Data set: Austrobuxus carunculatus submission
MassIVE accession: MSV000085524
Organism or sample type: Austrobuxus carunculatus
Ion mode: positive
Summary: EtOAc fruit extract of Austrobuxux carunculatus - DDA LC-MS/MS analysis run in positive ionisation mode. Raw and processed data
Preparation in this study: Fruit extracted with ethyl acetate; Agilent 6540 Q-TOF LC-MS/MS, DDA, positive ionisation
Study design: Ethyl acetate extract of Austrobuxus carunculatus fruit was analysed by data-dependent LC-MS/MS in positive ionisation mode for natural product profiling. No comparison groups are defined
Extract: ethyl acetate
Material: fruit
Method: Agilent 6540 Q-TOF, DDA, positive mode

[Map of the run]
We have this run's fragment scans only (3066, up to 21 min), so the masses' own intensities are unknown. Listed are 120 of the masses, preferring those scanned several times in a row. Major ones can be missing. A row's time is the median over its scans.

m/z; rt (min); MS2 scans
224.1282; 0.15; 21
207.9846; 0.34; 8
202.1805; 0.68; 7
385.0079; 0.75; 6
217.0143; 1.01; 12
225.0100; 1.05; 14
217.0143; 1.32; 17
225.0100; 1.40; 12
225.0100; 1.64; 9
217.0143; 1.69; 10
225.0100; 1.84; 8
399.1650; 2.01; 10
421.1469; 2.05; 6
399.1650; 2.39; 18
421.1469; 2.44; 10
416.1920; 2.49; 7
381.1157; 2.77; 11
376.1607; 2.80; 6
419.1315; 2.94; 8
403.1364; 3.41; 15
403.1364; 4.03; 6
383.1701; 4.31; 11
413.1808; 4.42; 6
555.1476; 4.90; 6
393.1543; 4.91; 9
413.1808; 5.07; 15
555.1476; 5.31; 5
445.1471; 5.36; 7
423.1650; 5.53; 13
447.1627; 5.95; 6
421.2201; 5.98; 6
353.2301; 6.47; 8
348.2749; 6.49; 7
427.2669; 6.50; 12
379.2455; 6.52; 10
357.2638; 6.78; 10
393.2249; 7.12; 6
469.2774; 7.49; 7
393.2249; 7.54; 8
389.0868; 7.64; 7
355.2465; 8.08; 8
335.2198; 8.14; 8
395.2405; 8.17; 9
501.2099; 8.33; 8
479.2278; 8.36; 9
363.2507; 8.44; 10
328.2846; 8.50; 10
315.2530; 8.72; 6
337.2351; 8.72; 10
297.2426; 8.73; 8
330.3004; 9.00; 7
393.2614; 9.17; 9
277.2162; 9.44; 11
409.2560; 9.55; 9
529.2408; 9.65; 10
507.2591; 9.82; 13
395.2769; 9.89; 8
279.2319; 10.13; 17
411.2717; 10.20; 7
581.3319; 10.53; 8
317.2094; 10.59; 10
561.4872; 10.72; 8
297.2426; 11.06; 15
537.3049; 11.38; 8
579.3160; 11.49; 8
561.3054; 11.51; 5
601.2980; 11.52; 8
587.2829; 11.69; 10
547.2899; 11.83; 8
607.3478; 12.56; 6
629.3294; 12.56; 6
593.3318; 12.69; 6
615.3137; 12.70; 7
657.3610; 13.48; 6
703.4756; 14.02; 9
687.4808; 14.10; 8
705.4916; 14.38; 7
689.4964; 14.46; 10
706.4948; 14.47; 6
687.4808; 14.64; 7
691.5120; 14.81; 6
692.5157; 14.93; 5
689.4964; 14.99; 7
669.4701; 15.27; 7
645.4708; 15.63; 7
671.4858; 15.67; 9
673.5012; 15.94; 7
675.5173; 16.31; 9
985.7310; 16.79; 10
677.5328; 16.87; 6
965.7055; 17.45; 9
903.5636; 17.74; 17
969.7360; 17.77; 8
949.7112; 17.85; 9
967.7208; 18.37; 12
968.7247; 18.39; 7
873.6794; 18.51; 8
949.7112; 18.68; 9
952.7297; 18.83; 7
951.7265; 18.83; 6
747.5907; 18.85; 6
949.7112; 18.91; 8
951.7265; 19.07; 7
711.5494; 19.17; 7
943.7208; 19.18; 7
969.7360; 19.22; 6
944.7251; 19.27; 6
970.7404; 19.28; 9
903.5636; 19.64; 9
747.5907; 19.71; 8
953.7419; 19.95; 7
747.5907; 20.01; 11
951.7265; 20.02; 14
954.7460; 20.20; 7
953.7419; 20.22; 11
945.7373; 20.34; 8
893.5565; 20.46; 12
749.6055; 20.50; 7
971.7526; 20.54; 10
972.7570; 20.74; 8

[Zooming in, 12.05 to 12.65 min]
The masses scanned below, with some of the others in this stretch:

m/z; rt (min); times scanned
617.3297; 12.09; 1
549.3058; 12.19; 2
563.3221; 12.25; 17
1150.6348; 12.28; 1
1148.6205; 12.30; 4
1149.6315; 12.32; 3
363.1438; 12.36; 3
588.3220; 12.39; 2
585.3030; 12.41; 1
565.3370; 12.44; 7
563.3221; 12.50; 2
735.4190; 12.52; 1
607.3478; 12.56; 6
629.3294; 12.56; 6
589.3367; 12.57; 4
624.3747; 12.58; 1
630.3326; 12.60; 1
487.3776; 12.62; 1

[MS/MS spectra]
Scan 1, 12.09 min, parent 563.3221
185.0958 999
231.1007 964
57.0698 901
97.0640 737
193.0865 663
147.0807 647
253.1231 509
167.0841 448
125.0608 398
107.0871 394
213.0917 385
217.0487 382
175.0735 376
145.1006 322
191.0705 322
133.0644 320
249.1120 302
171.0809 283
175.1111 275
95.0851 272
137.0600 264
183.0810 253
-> Tentative composition C31H47O9+. (p = 0.83).
Assigned peaks: 249.1120 C14H17O4+ | 231.1007 C14H15O3+ | 217.0487 C12H9O4+ | 213.0917 C14H13O2+ | 193.0865 C11H13O3+ | 191.0705 C11H11O3+ | 185.0958 C13H13O+ | 183.0810 C13H11O+ | 175.1111 C12H15O+ | 171.0809 C12H11O+ | 147.0807 C10H11O+ | 145.1006 C11H13+ | 137.0600 C8H9O2+ | 133.0644 C9H9O+ | 97.0640 C6H9O+ | 95.0851 C7H11+ | 57.0698 C4H9+

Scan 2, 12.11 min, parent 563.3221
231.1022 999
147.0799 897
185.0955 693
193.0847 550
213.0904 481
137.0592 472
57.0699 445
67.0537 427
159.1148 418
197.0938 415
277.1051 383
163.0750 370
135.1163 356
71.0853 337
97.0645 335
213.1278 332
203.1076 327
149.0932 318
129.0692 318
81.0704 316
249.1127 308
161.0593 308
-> Tentative composition C31H47O9+. (p = 0.79).
Assigned peaks: 249.1127 C14H17O4+ | 231.1022 C14H15O3+ | 213.1278 C15H17O+ | 213.0904 C14H13O2+ | 185.0955 C13H13O+ | 163.0750 C10H11O2+ | 161.0593 C10H9O2+ | 147.0799 C10H11O+ | 137.0592 C8H9O2+ | 135.1163 C10H15+ | 129.0692 C10H9+ | 97.0645 C6H9O+ | 81.0704 C6H9+ | 71.0853 C5H11+ | 67.0537 C5H7+ | 57.0699 C4H9+

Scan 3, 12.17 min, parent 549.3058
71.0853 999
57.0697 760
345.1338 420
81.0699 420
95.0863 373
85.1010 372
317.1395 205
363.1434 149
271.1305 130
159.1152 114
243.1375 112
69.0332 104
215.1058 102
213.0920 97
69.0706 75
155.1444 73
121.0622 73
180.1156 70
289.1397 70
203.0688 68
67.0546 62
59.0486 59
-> Likely formula C30H44O9 ([M+H]+, ion C30H45O9+). (p = 0.93).
Assigned peaks: 363.1434 C19H23O7+ | 345.1338 C19H21O6+ | 243.1375 C16H19O2+ | 215.1058 C14H15O2+ | 95.0863 C7H11+ | 85.1010 C6H13+ | 81.0699 C6H9+ | 71.0853 C5H11+ | 69.0706 C5H9+ | 69.0332 C4H5O+ | 67.0546 C5H7+ | 59.0486 C3H7O+ | 57.0697 C4H9+

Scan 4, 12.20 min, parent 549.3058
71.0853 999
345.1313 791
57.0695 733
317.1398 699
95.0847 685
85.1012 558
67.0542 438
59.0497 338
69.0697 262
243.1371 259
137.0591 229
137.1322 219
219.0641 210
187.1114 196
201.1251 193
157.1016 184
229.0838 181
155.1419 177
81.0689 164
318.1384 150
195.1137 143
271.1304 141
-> Likely formula C30H44O9 ([M+H]+, ion C30H45O9+). (p = 0.91).
Assigned peaks: 243.1371 C16H19O2+ | 219.0641 C12H11O4+ | 187.1114 C13H15O+ | 157.1016 C12H13+ | 155.1419 C10H19O+ | 137.1322 C10H17+ | 137.0591 C8H9O2+ | 95.0847 C7H11+ | 85.1012 C6H13+ | 81.0689 C6H9+ | 71.0853 C5H11+ | 69.0697 C5H9+ | 67.0542 C5H7+ | 59.0497 C3H7O+ | 57.0695 C4H9+

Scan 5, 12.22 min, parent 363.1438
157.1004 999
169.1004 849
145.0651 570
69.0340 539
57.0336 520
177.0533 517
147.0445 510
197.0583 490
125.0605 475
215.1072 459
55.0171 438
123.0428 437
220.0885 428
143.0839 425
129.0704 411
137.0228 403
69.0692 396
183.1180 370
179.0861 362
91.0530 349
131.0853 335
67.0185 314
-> Likely formula C19H22O7 ([M+H]+, ion C19H23O7+). (p = 0.72).
Assigned peaks: 220.0885 C16H12O+• | 215.1072 C14H15O2+ | 179.0861 C14H11+ | 169.1004 C13H13+ | 157.1004 C12H13+ | 147.0445 C9H7O2+ | 145.0651 C10H9O+ | 137.0228 C7H5O3+ | 131.0853 C10H11+ | 129.0704 C10H9+ | 125.0605 C7H9O2+ | 69.0692 C5H9+ | 69.0340 C4H5O+ | 67.0185 C4H3O+ | 57.0336 C3H5O+ | 55.0171 C3H3O+

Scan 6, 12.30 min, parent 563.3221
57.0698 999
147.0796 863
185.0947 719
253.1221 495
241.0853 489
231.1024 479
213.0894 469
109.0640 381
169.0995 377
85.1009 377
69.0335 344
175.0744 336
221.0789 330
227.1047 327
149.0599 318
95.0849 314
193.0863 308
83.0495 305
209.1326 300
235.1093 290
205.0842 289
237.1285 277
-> Tentative composition C31H47O9+. (p = 0.60).
Assigned peaks: 253.1221 C17H17O2+ | 241.0853 C15H13O3+ | 209.1326 C16H17+ | 193.0863 C11H13O3+ | 175.0744 C11H11O2+ | 149.0599 C9H9O2+ | 147.0796 C10H11O+ | 109.0640 C7H9O+ | 95.0849 C7H11+ | 85.1009 C6H13+ | 83.0495 C5H7O+ | 69.0335 C4H5O+ | 57.0698 C4H9+

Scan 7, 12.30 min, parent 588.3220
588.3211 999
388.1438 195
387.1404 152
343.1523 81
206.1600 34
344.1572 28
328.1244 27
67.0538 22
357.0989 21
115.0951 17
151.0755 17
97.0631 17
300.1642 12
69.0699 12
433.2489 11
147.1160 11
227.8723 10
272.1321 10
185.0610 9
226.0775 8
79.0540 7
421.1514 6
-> Low-mass fragments fit 151.0755 C9H11O2+, 69.0699 C5H9+, 67.0538 C5H7+.

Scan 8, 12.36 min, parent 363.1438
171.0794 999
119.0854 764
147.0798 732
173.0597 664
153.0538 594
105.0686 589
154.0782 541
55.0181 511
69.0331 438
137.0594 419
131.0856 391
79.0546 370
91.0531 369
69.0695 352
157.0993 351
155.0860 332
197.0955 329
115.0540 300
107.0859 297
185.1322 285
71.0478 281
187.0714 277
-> Likely formula C19H22O7 ([M+H]+, ion C19H23O7+). (p = 0.92).
Assigned peaks: 197.0955 C14H13O+ | 185.1322 C14H17+ | 173.0597 C11H9O2+ | 171.0794 C12H11O+ | 155.0860 C12H11+ | 154.0782 C12H10+• | 153.0538 C8H9O3+ | 147.0798 C10H11O+ | 137.0594 C8H9O2+ | 131.0856 C10H11+ | 119.0854 C9H11+ | 115.0540 C9H7+ | 107.0859 C8H11+ | 79.0546 C6H7+ | 69.0695 C5H9+ | 69.0331 C4H5O+ | 55.0181 C3H3O+

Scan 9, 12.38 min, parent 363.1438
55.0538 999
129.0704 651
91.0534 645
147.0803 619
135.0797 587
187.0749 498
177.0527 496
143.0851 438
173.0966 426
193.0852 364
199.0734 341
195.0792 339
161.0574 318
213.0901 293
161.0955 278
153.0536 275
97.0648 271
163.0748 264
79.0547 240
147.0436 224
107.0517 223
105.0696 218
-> Likely formula C19H22O7 ([M+H]+, ion C19H23O7+). (p = 0.92).
Assigned peaks: 213.0901 C14H13O2+ | 193.0852 C11H13O3+ | 187.0749 C12H11O2+ | 173.0966 C12H13O+ | 163.0748 C10H11O2+ | 161.0955 C11H13O+ | 153.0536 C8H9O3+ | 147.0803 C10H11O+ | 147.0436 C9H7O2+ | 143.0851 C11H11+ | 135.0797 C9H11O+ | 129.0704 C10H9+ | 105.0696 C8H9+ | 97.0648 C6H9O+ | 91.0534 C7H7+ | 79.0547 C6H7+ | 55.0538 C4H7+

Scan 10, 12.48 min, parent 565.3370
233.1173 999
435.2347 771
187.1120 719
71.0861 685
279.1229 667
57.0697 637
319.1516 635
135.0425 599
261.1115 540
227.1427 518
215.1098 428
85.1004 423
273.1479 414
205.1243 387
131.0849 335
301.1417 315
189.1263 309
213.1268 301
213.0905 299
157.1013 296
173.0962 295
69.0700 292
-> Tentative composition C31H49O9+. (p = 0.58).
Assigned peaks: 279.1229 C15H19O5+ | 273.1479 C17H21O3+ | 261.1115 C15H17O4+ | 233.1173 C14H17O3+ | 227.1427 C16H19O+ | 213.1268 C15H17O+ | 213.0905 C14H13O2+ | 189.1263 C13H17O+ | 187.1120 C13H15O+ | 173.0962 C12H13O+ | 157.1013 C12H13+ | 131.0849 C10H11+ | 85.1004 C6H13+ | 71.0861 C5H11+ | 69.0700 C5H9+ | 57.0697 C4H9+

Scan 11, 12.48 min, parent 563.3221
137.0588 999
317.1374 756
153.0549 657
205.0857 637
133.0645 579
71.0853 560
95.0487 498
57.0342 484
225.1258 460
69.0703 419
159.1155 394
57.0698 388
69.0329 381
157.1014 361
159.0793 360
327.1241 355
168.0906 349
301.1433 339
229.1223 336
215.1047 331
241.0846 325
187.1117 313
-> Tentative composition C31H47O9+. (p = 0.60).
Assigned peaks: 317.1374 C18H21O5+ | 301.1433 C18H21O4+ | 229.1223 C15H17O2+ | 205.0857 C12H13O3+ | 187.1117 C13H15O+ | 159.0793 C11H11O+ | 157.1014 C12H13+ | 153.0549 C8H9O3+ | 137.0588 C8H9O2+ | 133.0645 C9H9O+ | 95.0487 C6H7O+ | 71.0853 C5H11+ | 69.0703 C5H9+ | 69.0329 C4H5O+ | 57.0698 C4H9+ | 57.0342 C3H5O+

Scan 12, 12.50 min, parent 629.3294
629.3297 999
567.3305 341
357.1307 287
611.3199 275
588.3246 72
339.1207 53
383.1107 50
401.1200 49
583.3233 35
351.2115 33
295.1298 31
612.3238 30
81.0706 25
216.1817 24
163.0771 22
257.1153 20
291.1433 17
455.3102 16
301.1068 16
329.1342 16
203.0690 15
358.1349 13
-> Likely formula C33H50O10 ([M+Na]+, ion C33H50NaO10+). (p = 0.72).
Assigned peaks: 629.3297 C33H50NaO10+ (precursor) | 611.3199 C33H48NaO9+ (H2O lost) | 588.3246 C31H49NaO9+• | 583.3233 C32H48NaO8+ (CH2O2 lost) | 567.3305 C32H48NaO7+ (CH2O3 lost) | 401.1200 C19H22NaO8+ | 383.1107 C19H20NaO7+ | 357.1307 C18H22NaO6+ | 339.1207 C18H20NaO5+ | 329.1342 C17H22NaO5+ | 301.1068 C17H17O5+ | 295.1298 C17H20NaO3+ | 291.1433 C13H23O7+ | 257.1153 C14H18NaO3+ | 203.0690 C12H11O3+ | 81.0706 C6H9+

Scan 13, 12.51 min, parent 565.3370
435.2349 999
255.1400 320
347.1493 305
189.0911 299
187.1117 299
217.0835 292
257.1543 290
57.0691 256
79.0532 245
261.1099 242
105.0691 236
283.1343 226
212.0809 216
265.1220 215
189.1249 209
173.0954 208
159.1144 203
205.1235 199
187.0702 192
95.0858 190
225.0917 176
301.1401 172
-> Tentative composition C31H49O9+. This scan alone may not settle the call.

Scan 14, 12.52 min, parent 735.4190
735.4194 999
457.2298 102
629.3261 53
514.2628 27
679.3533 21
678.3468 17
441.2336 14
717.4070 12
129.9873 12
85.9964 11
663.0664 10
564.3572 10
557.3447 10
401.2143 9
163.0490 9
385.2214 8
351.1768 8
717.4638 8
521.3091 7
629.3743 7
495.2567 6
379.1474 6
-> Tentative composition C40H60N2NaO9+. (p = 0.64).
Assigned peaks: 735.4194 C40H60N2NaO9+ (precursor) | 717.4070 C40H58N2NaO8+ (H2O lost) | 679.3533 C36H52N2NaO9+ (C4H8 lost) | 678.3468 C36H51N2NaO9+• | 629.3743 C33H54N2NaO8+ | 514.2628 C26H39N2NaO7+• | 457.2298 C23H34N2NaO6+ | 401.2143 C18H34NaO8+ | 385.2214 C20H33O7+

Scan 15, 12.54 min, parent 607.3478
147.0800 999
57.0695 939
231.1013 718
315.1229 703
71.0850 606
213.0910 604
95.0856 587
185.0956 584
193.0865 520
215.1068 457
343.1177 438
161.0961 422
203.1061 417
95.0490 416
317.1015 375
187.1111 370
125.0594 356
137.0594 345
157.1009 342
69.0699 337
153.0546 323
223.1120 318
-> Appears at about the same time as scan 12, and together they fit one molecule, C33H50O10, as [M+Na]+ there and [M+H]+ here. So this ion is probably C33H51O10+.
Assigned peaks: 317.1015 C17H17O6+ | 315.1229 C18H19O5+ | 231.1013 C14H15O3+ | 223.1120 C16H15O+ | 215.1068 C14H15O2+ | 213.0910 C14H13O2+ | 203.1061 C13H15O2+ | 193.0865 C11H13O3+ | 187.1111 C13H15O+ | 185.0956 C13H13O+ | 161.0961 C11H13O+ | 157.1009 C12H13+ | 153.0546 C8H9O3+ | 147.0800 C10H11O+ | 137.0594 C8H9O2+ | 125.0594 C7H9O2+ | 95.0856 C7H11+ | 95.0490 C6H7O+ | 71.0850 C5H11+ | 69.0699 C5H9+ | 57.0695 C4H9+

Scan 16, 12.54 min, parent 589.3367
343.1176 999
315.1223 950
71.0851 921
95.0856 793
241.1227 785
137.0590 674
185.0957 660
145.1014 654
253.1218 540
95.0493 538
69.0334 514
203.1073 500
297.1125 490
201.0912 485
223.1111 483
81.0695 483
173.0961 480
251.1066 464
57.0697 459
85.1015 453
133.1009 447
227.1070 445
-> Ion formula C33H49O9+; adduct and structure open. Another ion of the same compound would help confirm this. (p = 0.96).
Assigned peaks: 343.1176 C19H19O6+ | 315.1223 C18H19O5+ | 297.1125 C18H17O4+ | 253.1218 C17H17O2+ | 251.1066 C17H15O2+ | 241.1227 C16H17O2+ | 227.1070 C15H15O2+ | 223.1111 C16H15O+ | 203.1073 C13H15O2+ | 201.0912 C13H13O2+ | 185.0957 C13H13O+ | 173.0961 C12H13O+ | 145.1014 C11H13+ | 137.0590 C8H9O2+ | 133.1009 C10H13+ | 95.0856 C7H11+ | 95.0493 C6H7O+ | 85.1015 C6H13+ | 81.0695 C6H9+ | 71.0851 C5H11+ | 69.0334 C4H5O+ | 57.0697 C4H9+

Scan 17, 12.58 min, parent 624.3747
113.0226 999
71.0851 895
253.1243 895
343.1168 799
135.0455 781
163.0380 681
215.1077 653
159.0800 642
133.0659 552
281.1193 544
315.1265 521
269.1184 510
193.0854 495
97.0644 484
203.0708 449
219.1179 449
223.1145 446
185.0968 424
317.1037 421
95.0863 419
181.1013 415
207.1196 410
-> Comes out with scan 12, and together they fit one molecule, C33H50O10, as [M+Na]+ there and [M+NH4]+ here. So this ion is probably C33H54NO10+.
Assigned peaks: 343.1168 C19H19O6+ | 317.1037 C20H15NO3+• | 281.1193 C21H15N+• | 203.0708 C12H11O3+ | 193.0854 C11H13O3+ | 185.0968 C13H13O+ | 181.1013 C14H13+ | 163.0380 C9H7O3+ | 159.0800 C11H11O+ | 113.0226 C5H5O3+ | 97.0644 C6H9O+ | 95.0863 C7H11+ | 71.0851 C5H11+

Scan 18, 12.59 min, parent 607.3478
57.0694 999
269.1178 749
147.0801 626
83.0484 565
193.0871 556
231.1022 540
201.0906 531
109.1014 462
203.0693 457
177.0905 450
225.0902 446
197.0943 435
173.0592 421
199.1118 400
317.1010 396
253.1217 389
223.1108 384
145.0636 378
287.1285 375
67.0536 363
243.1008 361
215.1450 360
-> Appears at about the same time as scan 12, and the two masses fit one molecule, C33H50O10, as [M+Na]+ there and [M+H]+ here. The ion is then C33H51O10+.
Assigned peaks: 317.1010 C17H17O6+ | 287.1285 C17H19O4+ | 269.1178 C17H17O3+ | 253.1217 C17H17O2+ | 243.1008 C15H15O3+ | 231.1022 C14H15O3+ | 225.0902 C15H13O2+ | 223.1108 C16H15O+ | 203.0693 C12H11O3+ | 201.0906 C13H13O2+ | 199.1118 C14H15O+ | 177.0905 C11H13O2+ | 173.0592 C11H9O2+ | 147.0801 C10H11O+ | 109.1014 C8H13+ | 83.0484 C5H7O+ | 67.0536 C5H7+ | 57.0694 C4H9+

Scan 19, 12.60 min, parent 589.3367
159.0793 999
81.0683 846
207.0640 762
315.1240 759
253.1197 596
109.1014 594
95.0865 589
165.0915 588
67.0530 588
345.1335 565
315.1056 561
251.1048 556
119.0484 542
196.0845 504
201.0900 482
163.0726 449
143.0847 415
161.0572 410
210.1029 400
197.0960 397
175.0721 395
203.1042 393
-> Tentative composition C33H49O9+.

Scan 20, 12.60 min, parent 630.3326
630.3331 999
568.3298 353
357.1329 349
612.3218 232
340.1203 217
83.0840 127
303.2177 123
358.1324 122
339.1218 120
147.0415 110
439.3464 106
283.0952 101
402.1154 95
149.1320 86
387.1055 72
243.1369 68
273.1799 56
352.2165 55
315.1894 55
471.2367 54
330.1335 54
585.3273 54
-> Tentative composition C33H50NaO10+. What was isolated is the M+1 isotope of that ion.

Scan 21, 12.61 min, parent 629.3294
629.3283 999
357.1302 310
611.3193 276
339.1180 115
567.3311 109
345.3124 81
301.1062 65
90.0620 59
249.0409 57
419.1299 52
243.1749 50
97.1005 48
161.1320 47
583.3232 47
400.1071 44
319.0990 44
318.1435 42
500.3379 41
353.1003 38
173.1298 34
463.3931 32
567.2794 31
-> Tentative composition C33H50NaO10+. (p = 0.60).
Assigned peaks: 629.3283 C33H50NaO10+ (precursor) | 611.3193 C33H48NaO9+ (H2O lost) | 583.3232 C32H48NaO8+ (CH2O2 lost) | 419.1299 C19H24NaO9+ | 357.1302 C18H22NaO6+ | 353.1003 C18H18NaO6+ | 345.3124 C22H42NaO+ | 319.0990 C11H20NaO9+ | 318.1435 C16H23NaO5+• | 301.1062 C17H17O5+ | 243.1749 C17H23O+ | 161.1320 C12H17+ | 97.1005 C7H13+

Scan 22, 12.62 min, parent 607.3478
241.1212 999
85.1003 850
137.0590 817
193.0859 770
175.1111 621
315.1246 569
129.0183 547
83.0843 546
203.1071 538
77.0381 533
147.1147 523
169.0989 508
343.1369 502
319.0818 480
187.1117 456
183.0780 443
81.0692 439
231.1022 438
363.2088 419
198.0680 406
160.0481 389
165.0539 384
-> Comes out with scan 12, and together they fit one molecule, C33H50O10, as [M+Na]+ there and [M+H]+ here. So this ion is probably C33H51O10+.
Assigned peaks: 319.0818 C16H15O7+ | 241.1212 C16H17O2+ | 231.1022 C14H15O3+ | 203.1071 C13H15O2+ | 198.0680 C13H10O2+• | 193.0859 C11H13O3+ | 187.1117 C13H15O+ | 175.1111 C12H15O+ | 165.0539 C9H9O3+ | 137.0590 C8H9O2+ | 129.0183 C5H5O4+ | 85.1003 C6H13+ | 81.0692 C6H9+ | 77.0381 C6H5+

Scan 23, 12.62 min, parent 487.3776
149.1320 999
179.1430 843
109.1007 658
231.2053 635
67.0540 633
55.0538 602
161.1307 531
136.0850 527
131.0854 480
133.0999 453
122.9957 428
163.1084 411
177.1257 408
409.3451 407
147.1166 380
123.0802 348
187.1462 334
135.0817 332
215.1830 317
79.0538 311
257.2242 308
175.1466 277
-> Ion formula C31H51O4+; adduct and structure open.

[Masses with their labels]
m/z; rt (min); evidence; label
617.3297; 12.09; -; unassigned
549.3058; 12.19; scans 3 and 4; probably C30H44O9 [M+H]+
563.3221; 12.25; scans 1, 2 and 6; tentatively C31H47O9+
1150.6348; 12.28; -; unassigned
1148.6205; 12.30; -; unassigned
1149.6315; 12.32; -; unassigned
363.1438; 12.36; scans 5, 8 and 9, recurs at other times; probably C19H22O7 [M+H]+ (perhaps background, or a peak's tail)
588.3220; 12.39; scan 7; unassigned
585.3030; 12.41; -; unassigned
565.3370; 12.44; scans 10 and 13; tentatively C31H49O9+
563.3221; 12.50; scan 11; tentatively C31H47O9+
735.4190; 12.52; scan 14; tentatively C40H60N2NaO9+
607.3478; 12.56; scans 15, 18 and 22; probably C33H50O10 [M+H]+
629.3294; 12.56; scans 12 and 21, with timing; probably [M+Na]+ of the molecule that gives 607.3478 (C33H50O10)
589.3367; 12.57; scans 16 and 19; probably C33H49O9+
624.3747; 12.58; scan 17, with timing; probably [M+NH4]+ of the molecule that gives 607.3478 (C33H50O10)
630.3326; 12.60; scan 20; perhaps an isotope peak of C33H50NaO10+
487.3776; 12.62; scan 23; probably C31H51O4+

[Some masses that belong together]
- At 12.56 min, 3 masses probably come from one molecule, C33H50O10: 607.3478 [M+H]+, 629.3294 [M+Na]+ and 624.3747 [M+NH4]+.